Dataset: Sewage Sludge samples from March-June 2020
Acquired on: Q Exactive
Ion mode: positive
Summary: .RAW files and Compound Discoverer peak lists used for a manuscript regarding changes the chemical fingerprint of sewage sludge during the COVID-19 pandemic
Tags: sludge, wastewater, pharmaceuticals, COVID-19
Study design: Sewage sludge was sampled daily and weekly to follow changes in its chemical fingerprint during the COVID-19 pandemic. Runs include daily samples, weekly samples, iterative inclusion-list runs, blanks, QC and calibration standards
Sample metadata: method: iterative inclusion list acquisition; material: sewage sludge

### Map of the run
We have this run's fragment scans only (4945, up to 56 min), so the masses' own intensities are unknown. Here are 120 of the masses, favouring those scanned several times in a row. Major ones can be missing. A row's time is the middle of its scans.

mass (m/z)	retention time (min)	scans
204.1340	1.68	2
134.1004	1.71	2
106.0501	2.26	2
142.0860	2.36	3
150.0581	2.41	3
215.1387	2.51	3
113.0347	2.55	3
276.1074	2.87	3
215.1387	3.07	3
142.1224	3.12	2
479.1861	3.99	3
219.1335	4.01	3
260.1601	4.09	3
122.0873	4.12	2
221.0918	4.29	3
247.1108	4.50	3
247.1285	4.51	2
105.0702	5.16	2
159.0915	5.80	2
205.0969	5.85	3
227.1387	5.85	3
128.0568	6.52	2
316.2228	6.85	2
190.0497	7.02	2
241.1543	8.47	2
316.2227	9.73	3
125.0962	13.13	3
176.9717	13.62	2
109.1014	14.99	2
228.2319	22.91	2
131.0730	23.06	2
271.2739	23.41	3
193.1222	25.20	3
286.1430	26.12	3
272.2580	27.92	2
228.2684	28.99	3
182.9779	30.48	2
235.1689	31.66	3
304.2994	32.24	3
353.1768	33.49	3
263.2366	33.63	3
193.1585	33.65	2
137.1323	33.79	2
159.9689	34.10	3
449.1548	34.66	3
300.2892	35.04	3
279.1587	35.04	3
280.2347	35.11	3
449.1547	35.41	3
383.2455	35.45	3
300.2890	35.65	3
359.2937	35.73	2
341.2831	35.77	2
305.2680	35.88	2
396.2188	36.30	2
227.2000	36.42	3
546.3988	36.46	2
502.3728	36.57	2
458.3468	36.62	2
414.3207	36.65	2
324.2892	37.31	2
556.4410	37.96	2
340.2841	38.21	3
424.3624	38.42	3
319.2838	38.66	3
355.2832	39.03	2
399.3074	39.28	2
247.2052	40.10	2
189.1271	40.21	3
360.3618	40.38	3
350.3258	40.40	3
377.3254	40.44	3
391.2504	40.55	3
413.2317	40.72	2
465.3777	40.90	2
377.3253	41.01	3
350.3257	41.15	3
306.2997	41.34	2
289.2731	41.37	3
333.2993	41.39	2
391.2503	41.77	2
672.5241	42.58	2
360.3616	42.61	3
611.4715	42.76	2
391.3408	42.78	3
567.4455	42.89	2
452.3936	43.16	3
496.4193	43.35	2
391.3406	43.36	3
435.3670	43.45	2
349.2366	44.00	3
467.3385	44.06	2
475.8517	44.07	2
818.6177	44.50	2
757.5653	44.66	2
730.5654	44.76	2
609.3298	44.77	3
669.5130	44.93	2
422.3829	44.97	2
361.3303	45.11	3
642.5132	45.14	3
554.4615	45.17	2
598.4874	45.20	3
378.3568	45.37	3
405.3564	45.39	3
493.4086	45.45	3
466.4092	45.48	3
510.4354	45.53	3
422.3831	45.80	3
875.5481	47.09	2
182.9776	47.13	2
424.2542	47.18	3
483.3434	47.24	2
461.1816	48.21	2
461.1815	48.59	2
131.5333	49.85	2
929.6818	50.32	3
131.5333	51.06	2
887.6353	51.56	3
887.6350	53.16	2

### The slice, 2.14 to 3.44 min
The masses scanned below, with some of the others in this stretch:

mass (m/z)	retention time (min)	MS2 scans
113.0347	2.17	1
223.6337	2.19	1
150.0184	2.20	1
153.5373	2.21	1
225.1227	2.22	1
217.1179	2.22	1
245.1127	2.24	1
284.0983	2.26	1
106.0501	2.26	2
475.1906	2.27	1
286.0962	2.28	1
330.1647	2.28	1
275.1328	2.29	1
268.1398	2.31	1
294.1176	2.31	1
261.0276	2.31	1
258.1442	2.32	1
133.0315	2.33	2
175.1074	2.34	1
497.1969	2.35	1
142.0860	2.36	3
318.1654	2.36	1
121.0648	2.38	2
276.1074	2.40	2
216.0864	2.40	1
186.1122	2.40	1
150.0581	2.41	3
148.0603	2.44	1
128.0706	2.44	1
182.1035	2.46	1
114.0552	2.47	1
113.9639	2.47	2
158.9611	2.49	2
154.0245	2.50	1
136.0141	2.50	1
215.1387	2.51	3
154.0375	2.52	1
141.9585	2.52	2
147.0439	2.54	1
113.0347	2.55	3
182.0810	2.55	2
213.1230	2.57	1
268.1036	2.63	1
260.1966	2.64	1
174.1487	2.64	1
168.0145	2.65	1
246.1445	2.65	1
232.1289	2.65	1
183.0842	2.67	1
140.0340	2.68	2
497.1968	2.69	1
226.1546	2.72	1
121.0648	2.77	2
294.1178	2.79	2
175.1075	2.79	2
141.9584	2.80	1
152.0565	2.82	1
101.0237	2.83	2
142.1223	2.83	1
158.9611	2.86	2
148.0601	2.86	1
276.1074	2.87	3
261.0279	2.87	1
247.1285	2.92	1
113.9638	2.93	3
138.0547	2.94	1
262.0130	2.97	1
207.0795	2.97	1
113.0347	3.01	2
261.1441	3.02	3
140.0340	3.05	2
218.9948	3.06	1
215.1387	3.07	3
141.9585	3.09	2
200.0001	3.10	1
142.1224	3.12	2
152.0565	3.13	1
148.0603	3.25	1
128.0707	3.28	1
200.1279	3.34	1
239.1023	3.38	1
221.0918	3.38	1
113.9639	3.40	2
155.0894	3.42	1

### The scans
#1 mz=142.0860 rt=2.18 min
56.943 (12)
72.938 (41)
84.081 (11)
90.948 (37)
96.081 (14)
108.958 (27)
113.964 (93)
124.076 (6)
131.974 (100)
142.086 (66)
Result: Tentative composition C7H12NO2+. Some main peaks are unassigned, so the spectrum may be mixed.

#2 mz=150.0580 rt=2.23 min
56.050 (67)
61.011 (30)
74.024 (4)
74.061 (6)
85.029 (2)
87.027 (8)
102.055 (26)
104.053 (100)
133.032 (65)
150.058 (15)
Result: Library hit: Methionine; C5H11NO2S; [M+H]+; CSCCC(N)C(=O)O. A positional isomer or stereoisomer could give the same spectrum.
Annotated peaks:
56.050 = C3H6N+
61.011 = C2H5S+
74.024 = C2H4NO2+
74.061 = C3H8NO+
85.029 = C4H5O2+
87.027 = C4H7S+
102.055 = C4H8NO2+
104.053 = C4H10NS+
133.032 = C5H9O2S+
150.058 = C5H12NO2S+ precursor

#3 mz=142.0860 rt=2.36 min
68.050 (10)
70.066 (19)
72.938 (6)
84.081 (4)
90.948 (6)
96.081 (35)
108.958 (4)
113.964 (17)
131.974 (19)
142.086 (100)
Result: Tentative composition C7H12NO2+.
Annotated peaks:
68.050 = C4H6N+
70.066 = C4H8N+
84.081 = C5H10N+
96.081 = C6H10N+
142.086 = C7H12NO2+ precursor

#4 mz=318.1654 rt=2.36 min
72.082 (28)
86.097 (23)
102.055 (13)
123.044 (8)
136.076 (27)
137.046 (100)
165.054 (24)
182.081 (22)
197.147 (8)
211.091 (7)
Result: Tentative composition C13H24N3O6+. This spectrum alone may not be enough to confirm it.
Annotated peaks:
72.082 = C4H10N+
86.097 = C5H12N+
102.055 = C4H8NO2+
123.044 = C7H7O2+
136.076 = C8H10NO+
137.046 = C4H9O5+
165.054 = C9H9O3+
182.081 = C9H12NO3+

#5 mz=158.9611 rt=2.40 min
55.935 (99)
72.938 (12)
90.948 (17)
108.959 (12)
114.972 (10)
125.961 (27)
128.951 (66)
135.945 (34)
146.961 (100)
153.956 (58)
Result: Reads as inorganic or metal-containing ion.

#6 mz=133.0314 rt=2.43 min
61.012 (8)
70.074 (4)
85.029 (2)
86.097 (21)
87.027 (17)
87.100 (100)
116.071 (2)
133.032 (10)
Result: This mass peaks at the same time as that of scan 2, and the two masses fit one molecule, C5H11NO2S, as [M+H]+ there and [M+H-NH3]+ here. Going by this scan only: Precursor loses CH2O2 to 87.027.

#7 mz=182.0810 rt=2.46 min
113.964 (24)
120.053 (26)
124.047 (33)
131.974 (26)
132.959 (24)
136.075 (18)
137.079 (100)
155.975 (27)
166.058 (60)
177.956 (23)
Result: The ion is C9H12NO3+. Some main peaks are unassigned, so the spectrum may be mixed.

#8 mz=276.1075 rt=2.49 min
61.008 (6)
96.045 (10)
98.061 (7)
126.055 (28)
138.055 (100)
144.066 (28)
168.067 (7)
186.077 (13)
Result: Likely N-Acetylmuramic Acid, CC(=O)NC1C(O)OC(CO)C(O)C1OC(C)C(=O)O or a close isomer (C11H19NO8, [M+H-H2O]+). Likely class: Organooxygen compounds.
Candidates, with the chance of each:
N-Acetylmuramic Acid, CC(=O)NC1C(O)OC(CO)C(O)C1OC(C)C(=O)O as [M+H-H2O]+ (0.46)
CC(O)=NC1C2OCC(O2)C(O)C1OC(C)C(=O)O as [M+H]+ (0.13)
something else (0.41)
Annotated peaks:
96.045 = C5H6NO+
98.061 = C5H8NO+
126.055 = C6H8NO2+
138.055 = C7H8NO2+
144.066 = C6H10NO3+
168.067 = C8H10NO3+
186.077 = C8H12NO4+

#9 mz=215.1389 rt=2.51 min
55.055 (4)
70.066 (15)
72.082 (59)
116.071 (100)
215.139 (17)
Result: Likely Valylproline, CC(C)C(N)C(=O)N1CCCC1C(=O)O or a close isomer (C10H18N2O3, [M+H]+).
Annotated peaks:
70.066 = C4H8N+
72.082 = C4H10N+
116.071 = C5H10NO2+
215.139 = C10H19N2O3+ precursor

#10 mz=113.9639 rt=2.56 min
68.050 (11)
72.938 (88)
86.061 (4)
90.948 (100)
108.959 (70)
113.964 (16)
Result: Probably not a sample metabolite as such: iron adduct ion, FeC2H4NO+.

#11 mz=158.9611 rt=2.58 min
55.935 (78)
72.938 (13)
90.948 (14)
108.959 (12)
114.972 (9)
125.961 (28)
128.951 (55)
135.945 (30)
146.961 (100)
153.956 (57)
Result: Reads as inorganic or metal-containing ion.

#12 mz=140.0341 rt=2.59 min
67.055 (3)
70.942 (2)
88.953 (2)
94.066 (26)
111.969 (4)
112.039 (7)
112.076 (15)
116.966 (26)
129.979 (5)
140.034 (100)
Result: Tentative composition C6H6NO3+. This scan alone may not settle the call.

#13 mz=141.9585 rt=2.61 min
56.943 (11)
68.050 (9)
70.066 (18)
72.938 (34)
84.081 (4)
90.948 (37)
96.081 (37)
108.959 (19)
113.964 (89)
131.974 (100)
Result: Reads as inorganic or metal-containing ion.

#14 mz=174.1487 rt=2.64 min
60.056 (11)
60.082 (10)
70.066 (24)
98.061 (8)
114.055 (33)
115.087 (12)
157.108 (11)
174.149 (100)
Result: Tentative composition C9H20NO2+.

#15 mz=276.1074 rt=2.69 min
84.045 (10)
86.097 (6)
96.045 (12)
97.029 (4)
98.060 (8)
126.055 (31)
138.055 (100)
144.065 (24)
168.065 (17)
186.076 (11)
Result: Likely N-Acetylmuramic Acid, CC(=O)NC1C(O)OC(CO)C(O)C1OC(C)C(=O)O or a close isomer (C11H19NO8, [M+H-H2O]+).
Candidates, with the chance of each:
N-Acetylmuramic Acid, CC(=O)NC1C(O)OC(CO)C(O)C1OC(C)C(=O)O as [M+H-H2O]+ (0.46)
CC(O)=NC1C2OCC(O2)C(O)C1OC(C)C(=O)O as [M+H]+ (0.13)
something else (0.41)
Annotated peaks:
84.045 = C4H6NO+
86.097 = C5H12N+
96.045 = C5H6NO+
97.029 = C5H5O2+
98.060 = C5H8NO+
126.055 = C6H8NO2+
138.055 = C7H8NO2+
144.065 = C6H10NO3+
168.065 = C8H10NO3+

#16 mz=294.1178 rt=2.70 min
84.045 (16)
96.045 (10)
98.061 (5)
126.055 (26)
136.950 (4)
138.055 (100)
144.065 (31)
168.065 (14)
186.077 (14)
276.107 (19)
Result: Comes out with scan 15, and the two masses fit one molecule, C11H19NO8, as [M+H-H2O]+ there and [M+H]+ here. [M+H]+ of C11H19NO8; best candidate, uncertain: N-Acetylmuramic Acid, CC(=O)NC1C(O)OC(CO)C(O)C1OC(C)C(=O)O.
Candidates for C11H19NO8 [M+H]+, with the chance of each:
N-Acetylmuramic Acid, CC(=O)NC1C(O)OC(CO)C(O)C1OC(C)C(=O)O (0.63)
something else (0.37)
Annotated peaks:
84.045 = C4H6NO+
96.045 = C5H6NO+
98.061 = C5H8NO+
126.055 = C6H8NO2+
138.055 = C7H8NO2+
144.065 = C6H10NO3+
168.065 = C8H10NO3+
186.077 = C8H12NO4+

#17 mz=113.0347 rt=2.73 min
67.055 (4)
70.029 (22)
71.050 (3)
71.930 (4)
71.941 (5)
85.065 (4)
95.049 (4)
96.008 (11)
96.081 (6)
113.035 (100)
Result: Likely Uracil, O=c1cc[nH]c(=O)[nH]1 (C4H4N2O2, [M+H]+).
Candidates for C4H4N2O2 [M+H]+, with the chance of each:
Uracil, O=c1cc[nH]c(=O)[nH]1 (0.80)
something else (0.20)
Annotated peaks:
70.029 = C3H4NO+
96.008 = C4H2NO2+
113.035 = C4H5N2O2+ precursor

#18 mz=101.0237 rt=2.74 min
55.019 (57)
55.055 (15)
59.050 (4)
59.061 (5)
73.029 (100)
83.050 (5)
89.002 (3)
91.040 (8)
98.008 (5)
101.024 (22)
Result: Precursor loses CO to 73.029, CH2O2 to 55.019.

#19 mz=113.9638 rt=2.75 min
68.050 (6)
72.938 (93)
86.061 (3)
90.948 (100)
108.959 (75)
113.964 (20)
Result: Probably not a sample metabolite as such: iron adduct ion, FeC2H4NO+.

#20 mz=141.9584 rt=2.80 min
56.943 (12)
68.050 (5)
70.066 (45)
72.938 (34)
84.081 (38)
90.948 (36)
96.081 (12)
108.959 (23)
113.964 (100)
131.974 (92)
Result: Reads as inorganic or metal-containing ion.

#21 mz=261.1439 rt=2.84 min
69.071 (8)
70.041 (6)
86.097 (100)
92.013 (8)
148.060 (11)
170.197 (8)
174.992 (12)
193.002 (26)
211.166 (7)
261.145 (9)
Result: [M+H]+ of C11H20N2O5; a weak lead is Isoleucylglutamate, CCC(C)C(N)C(=O)NC(CCC(=O)O)C(=O)O or something close to it.
Candidates for C11H20N2O5 [M+H]+, with the chance of each:
Isoleucylglutamate, CCC(C)C(N)C(=O)NC(CCC(=O)O)C(=O)O (0.11)
something else (0.89)
Annotated peaks:
69.071 = C5H9+
86.097 = C5H12N+
148.060 = C5H10NO4+
261.145 = C11H21N2O5+ precursor

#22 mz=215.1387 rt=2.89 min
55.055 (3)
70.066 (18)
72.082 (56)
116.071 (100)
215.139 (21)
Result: Likely Valylproline, CC(C)C(N)C(=O)N1CCCC1C(=O)O or a close isomer (C10H18N2O3, [M+H]+).
Annotated peaks:
70.066 = C4H8N+
72.082 = C4H10N+
116.071 = C5H10NO2+
215.139 = C10H19N2O3+ precursor

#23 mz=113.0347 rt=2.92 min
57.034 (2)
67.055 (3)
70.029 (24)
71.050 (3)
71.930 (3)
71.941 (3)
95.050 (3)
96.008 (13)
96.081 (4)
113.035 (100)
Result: [M+H]+ of C4H4N2O2; best candidate, uncertain: Uracil, O=c1cc[nH]c(=O)[nH]1.
Candidates for C4H4N2O2 [M+H]+, with the chance of each:
Uracil, O=c1cc[nH]c(=O)[nH]1 (0.62)
something else (0.38)
Annotated peaks:
57.034 = C3H5O+
70.029 = C3H4NO+
96.008 = C4H2NO2+
113.035 = C4H5N2O2+ precursor

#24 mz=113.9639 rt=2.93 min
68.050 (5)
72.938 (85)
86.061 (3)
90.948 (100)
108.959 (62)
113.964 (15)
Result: Probably not a sample metabolite as such: iron adduct ion, FeC2H4NO+.

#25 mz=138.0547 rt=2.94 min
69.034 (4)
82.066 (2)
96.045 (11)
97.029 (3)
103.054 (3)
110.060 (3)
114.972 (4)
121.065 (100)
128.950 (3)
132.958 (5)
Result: The ion is C7H8NO2+. Some main peaks are unassigned, so the spectrum may be mixed.

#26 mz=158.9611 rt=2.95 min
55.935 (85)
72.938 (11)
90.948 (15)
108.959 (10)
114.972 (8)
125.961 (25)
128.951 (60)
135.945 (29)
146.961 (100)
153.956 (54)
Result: Reads as inorganic or metal-containing ion.

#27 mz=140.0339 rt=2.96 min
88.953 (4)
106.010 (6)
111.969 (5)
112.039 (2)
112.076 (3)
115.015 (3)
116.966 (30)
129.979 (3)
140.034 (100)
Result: Tentative composition C6H6NO3+.

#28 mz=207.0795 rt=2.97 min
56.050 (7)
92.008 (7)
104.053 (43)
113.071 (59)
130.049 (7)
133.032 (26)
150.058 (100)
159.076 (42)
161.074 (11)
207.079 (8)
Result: [M+H]+ of C7H14N2O3S; a weak lead is Glycylmethionine, CSCCC(NC(=O)CN)C(=O)O or something close to it. Likely class: Carboxylic acids and derivatives.
Annotated peaks:
56.050 = C3H6N+
104.053 = C4H10NS+
113.071 = C5H9N2O+
133.032 = C5H9O2S+
150.058 = C5H12NO2S+
159.076 = C6H11N2O3+
161.074 = C6H13N2OS+
207.079 = C7H15N2O3S+ precursor

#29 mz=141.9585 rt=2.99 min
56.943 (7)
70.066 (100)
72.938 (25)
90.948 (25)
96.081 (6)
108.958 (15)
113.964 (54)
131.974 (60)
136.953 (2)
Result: Reads as inorganic or metal-containing ion.

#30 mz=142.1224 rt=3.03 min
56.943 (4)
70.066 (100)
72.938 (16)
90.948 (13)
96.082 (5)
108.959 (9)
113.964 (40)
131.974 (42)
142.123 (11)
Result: The ion is C8H16NO+.

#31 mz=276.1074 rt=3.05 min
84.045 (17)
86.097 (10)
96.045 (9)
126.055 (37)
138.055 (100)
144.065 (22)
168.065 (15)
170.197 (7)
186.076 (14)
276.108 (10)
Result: Likely N-Acetylmuramic Acid, CC(=O)NC1C(O)OC(CO)C(O)C1OC(C)C(=O)O or a close isomer (C11H19NO8, [M+H-H2O]+). Likely class: Organooxygen compounds.
Candidates, with the chance of each:
N-Acetylmuramic Acid, CC(=O)NC1C(O)OC(CO)C(O)C1OC(C)C(=O)O as [M+H-H2O]+ (0.45)
CC(O)=NC1C2OCC(O2)C(O)C1OC(C)C(=O)O as [M+H]+ (0.13)
something else (0.42)
Annotated peaks:
84.045 = C4H6NO+
86.097 = C5H12N+
96.045 = C5H6NO+
126.055 = C6H8NO2+
138.055 = C7H8NO2+
144.065 = C6H10NO3+
168.065 = C8H10NO3+
186.076 = C8H12NO4+
276.108 = C11H18NO7+ precursor

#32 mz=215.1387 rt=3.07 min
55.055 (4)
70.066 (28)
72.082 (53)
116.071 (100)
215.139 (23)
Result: Likely Valylproline, CC(C)C(N)C(=O)N1CCCC1C(=O)O or a close isomer (C10H18N2O3, [M+H]+).
Annotated peaks:
55.055 = C4H7+
70.066 = C4H8N+
72.082 = C4H10N+
116.071 = C5H10NO2+
215.139 = C10H19N2O3+ precursor

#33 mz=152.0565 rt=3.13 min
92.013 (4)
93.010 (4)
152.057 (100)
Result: Tentative composition C5H6N5O+. This scan alone may not settle the call.

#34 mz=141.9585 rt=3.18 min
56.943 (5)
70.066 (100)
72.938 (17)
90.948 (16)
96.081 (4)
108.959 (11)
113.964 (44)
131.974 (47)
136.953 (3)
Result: Reads as inorganic or metal-containing ion.

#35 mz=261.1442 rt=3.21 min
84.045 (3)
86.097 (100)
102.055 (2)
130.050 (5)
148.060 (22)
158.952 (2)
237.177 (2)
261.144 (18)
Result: Likely Leu-Glu, CC(C)CC(N)C(=O)NC(CCC(=O)O)C(=O)O or a close isomer (C11H20N2O5, [M+H]+). Likely class: Carboxylic acids and derivatives.
Annotated peaks:
86.097 = C5H12N+
130.050 = C5H8NO3+
148.060 = C5H10NO4+
261.144 = C11H21N2O5+ precursor

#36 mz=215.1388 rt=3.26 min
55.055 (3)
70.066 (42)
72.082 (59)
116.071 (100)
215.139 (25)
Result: Likely Valylproline, CC(C)C(N)C(=O)N1CCCC1C(=O)O or a close isomer (C10H18N2O3, [M+H]+). Likely class: Carboxylic acids and derivatives.
Annotated peaks:
70.066 = C4H8N+
72.082 = C4H10N+
116.071 = C5H10NO2+
215.139 = C10H19N2O3+ precursor

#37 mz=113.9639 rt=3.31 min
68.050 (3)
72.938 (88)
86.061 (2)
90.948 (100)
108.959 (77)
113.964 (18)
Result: Probably not a sample metabolite as such: iron adduct ion, FeC2H4NO+.

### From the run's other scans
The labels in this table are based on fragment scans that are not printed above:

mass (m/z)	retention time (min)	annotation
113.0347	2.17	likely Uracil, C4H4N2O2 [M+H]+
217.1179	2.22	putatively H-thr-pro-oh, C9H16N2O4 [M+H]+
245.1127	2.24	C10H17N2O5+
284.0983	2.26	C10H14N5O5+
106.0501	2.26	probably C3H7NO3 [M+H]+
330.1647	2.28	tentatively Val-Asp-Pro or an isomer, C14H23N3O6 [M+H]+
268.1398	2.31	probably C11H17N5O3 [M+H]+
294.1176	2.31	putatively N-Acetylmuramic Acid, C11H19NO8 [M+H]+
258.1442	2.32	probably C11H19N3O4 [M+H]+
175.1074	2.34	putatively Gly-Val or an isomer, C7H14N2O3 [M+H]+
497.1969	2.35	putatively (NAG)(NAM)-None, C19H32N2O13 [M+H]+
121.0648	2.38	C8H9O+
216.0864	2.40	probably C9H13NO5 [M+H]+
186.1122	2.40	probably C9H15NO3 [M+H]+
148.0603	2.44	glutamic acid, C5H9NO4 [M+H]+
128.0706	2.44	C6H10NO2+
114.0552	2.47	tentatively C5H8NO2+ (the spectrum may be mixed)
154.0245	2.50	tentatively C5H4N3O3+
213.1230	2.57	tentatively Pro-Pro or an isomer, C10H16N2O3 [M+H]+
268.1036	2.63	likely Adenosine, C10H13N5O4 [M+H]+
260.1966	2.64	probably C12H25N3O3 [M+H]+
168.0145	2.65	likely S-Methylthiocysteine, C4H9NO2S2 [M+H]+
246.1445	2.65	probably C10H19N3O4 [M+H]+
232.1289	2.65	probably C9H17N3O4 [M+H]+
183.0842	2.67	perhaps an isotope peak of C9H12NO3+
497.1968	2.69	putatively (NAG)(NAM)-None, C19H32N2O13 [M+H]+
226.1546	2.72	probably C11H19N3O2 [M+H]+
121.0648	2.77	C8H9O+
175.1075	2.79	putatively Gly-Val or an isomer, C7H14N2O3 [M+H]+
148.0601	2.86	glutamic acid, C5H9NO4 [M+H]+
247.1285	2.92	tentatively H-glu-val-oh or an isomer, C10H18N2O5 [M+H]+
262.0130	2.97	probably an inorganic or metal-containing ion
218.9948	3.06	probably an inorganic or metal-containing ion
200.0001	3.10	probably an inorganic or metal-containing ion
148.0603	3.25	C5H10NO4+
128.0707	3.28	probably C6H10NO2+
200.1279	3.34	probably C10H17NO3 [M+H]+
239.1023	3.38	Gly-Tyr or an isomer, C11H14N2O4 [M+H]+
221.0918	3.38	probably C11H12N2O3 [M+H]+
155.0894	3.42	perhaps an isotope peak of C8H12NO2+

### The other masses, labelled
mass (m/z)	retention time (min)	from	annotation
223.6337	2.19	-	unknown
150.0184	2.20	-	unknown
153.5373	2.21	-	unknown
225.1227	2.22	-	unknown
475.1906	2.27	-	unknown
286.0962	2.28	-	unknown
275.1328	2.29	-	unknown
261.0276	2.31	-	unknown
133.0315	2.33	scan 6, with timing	probably [M+H-NH3]+ of the molecule that gives 150.0581 (putatively Methionine)
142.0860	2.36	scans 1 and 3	tentatively C7H12NO2+ (the spectrum may be mixed)
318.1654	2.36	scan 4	tentatively C13H24N3O6+
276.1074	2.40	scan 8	likely N-Acetylmuramic Acid or an isomer, C11H19NO8 [M+H-H2O]+
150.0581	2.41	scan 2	putatively Methionine, C5H11NO2S [M+H]+
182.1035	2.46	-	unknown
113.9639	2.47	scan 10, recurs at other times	probably an iron adduct ion (perhaps background, or a peak's tail)
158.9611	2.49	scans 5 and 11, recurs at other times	probably an inorganic or metal-containing ion (perhaps background, or a peak's tail)
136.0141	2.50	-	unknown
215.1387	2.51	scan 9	likely Valylproline or an isomer, C10H18N2O3 [M+H]+
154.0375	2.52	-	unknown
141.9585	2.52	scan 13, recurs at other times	probably an inorganic or metal-containing ion (perhaps background, or a peak's tail)
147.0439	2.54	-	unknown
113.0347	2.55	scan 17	likely Uracil, C4H4N2O2 [M+H]+
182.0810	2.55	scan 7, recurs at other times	probably C9H12NO3+ (the spectrum may be mixed) (perhaps background, or a peak's tail)
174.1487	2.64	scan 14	tentatively C9H20NO2+
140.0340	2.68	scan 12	tentatively C6H6NO3+
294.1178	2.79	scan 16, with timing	probably [M+H]+ of the molecule that gives 276.1074 (likely N-Acetylmuramic Acid or an isomer)
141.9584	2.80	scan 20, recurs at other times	probably an inorganic or metal-containing ion (perhaps background, or a peak's tail)
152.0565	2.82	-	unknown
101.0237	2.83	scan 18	unknown
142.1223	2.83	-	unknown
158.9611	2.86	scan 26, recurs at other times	probably an inorganic or metal-containing ion (perhaps background, or a peak's tail)
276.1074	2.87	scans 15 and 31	likely N-Acetylmuramic Acid or an isomer, C11H19NO8 [M+H-H2O]+
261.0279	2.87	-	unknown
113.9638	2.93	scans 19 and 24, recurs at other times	probably an iron adduct ion (perhaps background, or a peak's tail)
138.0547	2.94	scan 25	probably C7H8NO2+ (the spectrum may be mixed)
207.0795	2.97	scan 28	tentatively Glycylmethionine or an isomer, C7H14N2O3S [M+H]+
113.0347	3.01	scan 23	tentatively Uracil, C4H4N2O2 [M+H]+
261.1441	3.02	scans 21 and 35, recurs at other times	likely Leu-Glu or an isomer, C11H20N2O5 [M+H]+ (perhaps background, or a peak's tail)
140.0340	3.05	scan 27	tentatively C6H6NO3+
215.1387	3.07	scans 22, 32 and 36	likely Valylproline or an isomer, C10H18N2O3 [M+H]+
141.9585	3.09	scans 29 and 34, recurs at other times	probably an inorganic or metal-containing ion (perhaps background, or a peak's tail)
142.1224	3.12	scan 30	probably C8H16NO+
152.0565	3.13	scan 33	tentatively C5H6N5O+
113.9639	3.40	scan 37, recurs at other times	probably an iron adduct ion (perhaps background, or a peak's tail)

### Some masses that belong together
- At 2.41 min, 2 masses probably come from one molecule, putatively Methionine (C5H11NO2S): 150.0581 [M+H]+ and 133.0315 [M+H-NH3]+.
- At 2.87 min, 2 masses probably come from one molecule, likely N-Acetylmuramic Acid or an isomer (C11H19NO8): 276.1074 [M+H-H2O]+ and 294.1178 [M+H]+.